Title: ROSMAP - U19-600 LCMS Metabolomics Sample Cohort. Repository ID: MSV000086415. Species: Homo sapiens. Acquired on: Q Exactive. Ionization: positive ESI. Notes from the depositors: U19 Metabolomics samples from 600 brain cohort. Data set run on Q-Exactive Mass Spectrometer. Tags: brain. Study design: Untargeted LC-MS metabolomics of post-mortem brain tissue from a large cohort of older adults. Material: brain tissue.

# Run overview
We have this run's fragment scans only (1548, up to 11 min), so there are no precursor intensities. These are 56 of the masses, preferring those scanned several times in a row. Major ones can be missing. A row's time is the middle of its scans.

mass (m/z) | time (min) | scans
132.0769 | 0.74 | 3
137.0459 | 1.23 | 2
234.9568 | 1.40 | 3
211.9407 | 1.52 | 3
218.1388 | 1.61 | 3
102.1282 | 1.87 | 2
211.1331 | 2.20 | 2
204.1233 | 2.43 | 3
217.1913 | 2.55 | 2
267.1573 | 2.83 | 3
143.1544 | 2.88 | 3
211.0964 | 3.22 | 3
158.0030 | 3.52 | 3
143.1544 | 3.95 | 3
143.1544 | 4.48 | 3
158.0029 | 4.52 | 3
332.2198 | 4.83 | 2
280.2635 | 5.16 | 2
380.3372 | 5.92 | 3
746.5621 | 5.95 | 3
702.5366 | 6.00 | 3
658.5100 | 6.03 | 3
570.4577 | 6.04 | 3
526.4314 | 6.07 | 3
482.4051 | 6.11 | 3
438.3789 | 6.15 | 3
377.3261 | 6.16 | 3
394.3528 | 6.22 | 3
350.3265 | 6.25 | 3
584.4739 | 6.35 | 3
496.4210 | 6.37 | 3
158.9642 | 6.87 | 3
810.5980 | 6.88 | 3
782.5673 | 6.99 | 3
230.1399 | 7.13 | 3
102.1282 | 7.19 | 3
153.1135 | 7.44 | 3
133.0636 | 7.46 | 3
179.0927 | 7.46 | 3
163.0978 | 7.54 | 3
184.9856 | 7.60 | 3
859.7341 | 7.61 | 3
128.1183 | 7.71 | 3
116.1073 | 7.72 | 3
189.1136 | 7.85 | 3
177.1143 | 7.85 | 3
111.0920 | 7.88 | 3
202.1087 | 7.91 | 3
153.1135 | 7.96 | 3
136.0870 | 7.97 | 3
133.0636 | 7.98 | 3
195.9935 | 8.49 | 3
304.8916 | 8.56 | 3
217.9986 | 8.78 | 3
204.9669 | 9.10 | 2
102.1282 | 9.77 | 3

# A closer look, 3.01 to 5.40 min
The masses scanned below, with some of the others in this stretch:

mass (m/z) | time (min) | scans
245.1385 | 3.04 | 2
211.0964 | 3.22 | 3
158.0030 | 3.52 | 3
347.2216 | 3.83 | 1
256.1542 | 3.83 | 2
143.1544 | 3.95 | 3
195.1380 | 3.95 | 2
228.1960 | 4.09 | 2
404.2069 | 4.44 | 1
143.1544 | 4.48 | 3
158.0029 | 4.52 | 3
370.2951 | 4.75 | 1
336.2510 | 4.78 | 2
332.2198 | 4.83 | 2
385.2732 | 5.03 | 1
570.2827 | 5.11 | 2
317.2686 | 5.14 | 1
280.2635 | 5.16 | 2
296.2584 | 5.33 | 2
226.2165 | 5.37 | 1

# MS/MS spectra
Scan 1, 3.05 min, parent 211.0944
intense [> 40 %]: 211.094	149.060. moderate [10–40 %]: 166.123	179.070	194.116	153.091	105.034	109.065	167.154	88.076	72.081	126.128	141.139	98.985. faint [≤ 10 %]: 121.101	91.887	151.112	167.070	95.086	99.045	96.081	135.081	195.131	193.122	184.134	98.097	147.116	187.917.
Best ion formula, uncertain: C9H16NaO4+. A better scan would help confirm this.

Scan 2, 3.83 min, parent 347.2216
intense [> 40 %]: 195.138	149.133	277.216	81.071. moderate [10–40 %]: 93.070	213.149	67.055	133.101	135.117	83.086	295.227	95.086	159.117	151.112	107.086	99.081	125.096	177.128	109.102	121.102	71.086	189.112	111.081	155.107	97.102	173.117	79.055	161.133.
The ion is C21H31O4+. Confidence 0.98.
Annotated peaks:
- 67.055 C5H7+
- 71.086 C5H11+
- 79.055 C6H7+
- 81.071 C6H9+
- 83.086 C6H11+
- 93.070 C7H9+
- 95.086 C7H11+
- 97.102 C7H13+
- 99.081 C6H11O+
- 107.086 C8H11+
- 109.102 C8H13+
- 111.081 C7H11O+
- 121.102 C9H13+
- 125.096 C8H13O+
- 133.101 C10H13+
- 135.117 C10H15+
- 149.133 C11H17+ (C10H14O4 lost)
- 151.112 C10H15O+ (C11H16O3 lost)
- 155.107 C9H15O2+ (C12H16O2 lost)
- 159.117 C12H15+ (C9H16O4 lost)
- 161.133 C12H17+ (C9H14O4 lost)
- 173.117 C9H17O3+ (C12H14O lost)
- 177.128 C12H17O+ (C9H14O3 lost)
- 189.112 C9H17O4+ (C12H14 lost)
- 195.138 C12H19O2+ (C9H12O2 lost)
- 213.149 C12H21O3+ (C9H10O lost)
- 277.216 C18H29O2+ (C3H2O2 lost)

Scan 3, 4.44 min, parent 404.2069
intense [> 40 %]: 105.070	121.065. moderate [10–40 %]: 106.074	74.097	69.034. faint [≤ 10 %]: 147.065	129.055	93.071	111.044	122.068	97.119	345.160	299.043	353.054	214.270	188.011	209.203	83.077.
C22H30NO6+; most likely C22H26O6 as [M+NH4]+. No structure assigned. Confidence 0.94.
Annotated peaks:
- 69.034 C4H5O+
- 93.071 C7H9+
- 105.070 C8H9+
- 111.044 C6H7O2+
- 121.065 C8H9O+
- 129.055 C6H9O3+
- 147.065 C6H11O4+
Ranked candidates for C22H26O6 [M+NH4]+:
- Cc1ccc(C2OC3COC(c4ccc(C)cc4)OC3C(C(O)CO)O2)cc1, p=47%
- Cc1ccc(C2OCC(C(O)C(O)C3COC(c4ccc(C)cc4)O3)O2)cc1, p=9%
- Cc1ccccc1C1OC2COC(c3ccccc3C)OC2C(C(O)CO)O1, p=4%
- Cc1ccc(C2OCC(C3OC(c4ccc(C)cc4)OC3C(O)CO)O2)cc1, p=3%
- none of these, p=37%

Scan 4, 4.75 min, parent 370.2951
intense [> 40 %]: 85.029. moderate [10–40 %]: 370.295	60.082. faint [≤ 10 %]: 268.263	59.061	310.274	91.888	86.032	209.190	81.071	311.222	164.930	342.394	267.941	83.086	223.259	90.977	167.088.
Lipid: CAR 14:1 (C21H39NO4, [M+H]+). The chain is known only by its carbons and double bonds.
Annotated peaks:
- 60.082 C3H10N+
- 85.029 C4H5O2+
- 209.190 C14H25O+ (C7H15NO3 lost)
- 310.274 C19H36NO2+ (C2H4O2 lost)
- 370.295 C21H40NO4+ (precursor)

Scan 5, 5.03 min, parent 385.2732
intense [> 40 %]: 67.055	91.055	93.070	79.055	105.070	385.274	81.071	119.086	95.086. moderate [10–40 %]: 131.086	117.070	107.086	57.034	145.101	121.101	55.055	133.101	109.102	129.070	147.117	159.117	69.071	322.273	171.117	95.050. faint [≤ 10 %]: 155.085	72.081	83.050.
The ion is C25H37O3+. Confidence 0.99.
Annotated peaks:
- 55.055 C4H7+
- 57.034 C3H5O+
- 67.055 C5H7+
- 69.071 C5H9+
- 79.055 C6H7+
- 81.071 C6H9+
- 83.050 C5H7O+
- 91.055 C7H7+
- 93.070 C7H9+
- 95.050 C6H7O+
- 95.086 C7H11+
- 105.070 C8H9+
- 107.086 C8H11+
- 109.102 C8H13+
- 117.070 C9H9+
- 119.086 C9H11+
- 121.101 C9H13+
- 129.070 C10H9+
- 131.086 C10H11+
- 133.101 C10H13+
- 145.101 C11H13+
- 147.117 C11H15+
- 155.085 C12H11+
- 159.117 C12H15+
- 171.117 C13H15+
- 385.274 C25H37O3+ (precursor)

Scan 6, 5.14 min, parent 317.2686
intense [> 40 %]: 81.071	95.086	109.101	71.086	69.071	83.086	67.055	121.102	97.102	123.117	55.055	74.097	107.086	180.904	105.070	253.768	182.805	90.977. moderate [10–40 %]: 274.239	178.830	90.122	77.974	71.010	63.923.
The ion is C18H37O4+. Confidence 1.00.
Annotated peaks:
- 55.055 C4H7+
- 67.055 C5H7+
- 69.071 C5H9+
- 71.086 C5H11+
- 81.071 C6H9+
- 83.086 C6H11+
- 95.086 C7H11+
- 97.102 C7H13+
- 105.070 C8H9+
- 107.086 C8H11+
- 109.101 C8H13+
- 121.102 C9H13+
- 123.117 C9H15+

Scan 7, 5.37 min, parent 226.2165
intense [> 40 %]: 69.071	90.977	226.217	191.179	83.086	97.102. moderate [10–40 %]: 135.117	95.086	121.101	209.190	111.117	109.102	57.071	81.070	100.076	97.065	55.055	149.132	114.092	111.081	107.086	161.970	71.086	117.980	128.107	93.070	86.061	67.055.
The ion is C14H28NO+. Confidence 1.00.
Annotated peaks:
- 55.055 C4H7+ (C10H21NO lost)
- 57.071 C4H9+ (C10H19NO lost)
- 67.055 C5H7+ (C9H21NO lost)
- 69.071 C5H9+ (C9H19NO lost)
- 71.086 C5H11+ (C9H17NO lost)
- 81.070 C6H9+ (C8H19NO lost)
- 83.086 C6H11+ (C8H17NO lost)
- 86.061 C4H8NO+ (C10H20 lost)
- 93.070 C7H9+
- 95.086 C7H11+ (C7H17NO lost)
- 97.065 C6H9O+ (C8H19N lost)
- 97.102 C7H13+ (C7H15NO lost)
- 100.076 C5H10NO+ (C9H18 lost)
- 107.086 C8H11+
- 109.102 C8H13+ (C6H15NO lost)
- 111.081 C7H11O+ (C7H17N lost)
- 111.117 C8H15+ (C6H13NO lost)
- 114.092 C6H12NO+ (C8H16 lost)
- 121.101 C9H13+
- 128.107 C7H14NO+ (C7H14 lost)
- 149.132 C11H17+
- 191.179 C14H23+ (H2O + NH3 lost)
- 209.190 C14H25O+ (NH3 lost)
- 226.217 C14H28NO+ (precursor)

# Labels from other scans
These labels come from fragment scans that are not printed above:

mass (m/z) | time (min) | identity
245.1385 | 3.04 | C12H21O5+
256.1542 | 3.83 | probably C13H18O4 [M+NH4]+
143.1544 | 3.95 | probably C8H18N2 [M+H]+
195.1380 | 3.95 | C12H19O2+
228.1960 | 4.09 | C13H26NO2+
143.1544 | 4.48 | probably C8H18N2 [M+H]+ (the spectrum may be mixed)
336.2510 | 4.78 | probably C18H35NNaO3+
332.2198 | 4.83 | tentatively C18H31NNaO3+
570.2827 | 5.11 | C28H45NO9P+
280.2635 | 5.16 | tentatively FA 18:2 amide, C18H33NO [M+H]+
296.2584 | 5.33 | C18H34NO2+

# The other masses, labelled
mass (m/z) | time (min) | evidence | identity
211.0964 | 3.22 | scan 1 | tentatively C9H16NaO4+
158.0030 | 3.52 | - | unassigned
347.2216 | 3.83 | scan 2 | C21H31O4+
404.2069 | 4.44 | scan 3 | probably C22H26O6 [M+NH4]+
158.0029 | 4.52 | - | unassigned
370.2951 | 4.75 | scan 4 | CAR 14:1, C21H39NO4 [M+H]+
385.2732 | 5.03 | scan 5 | C25H37O3+
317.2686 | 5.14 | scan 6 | C18H37O4+
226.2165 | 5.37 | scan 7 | C14H28NO+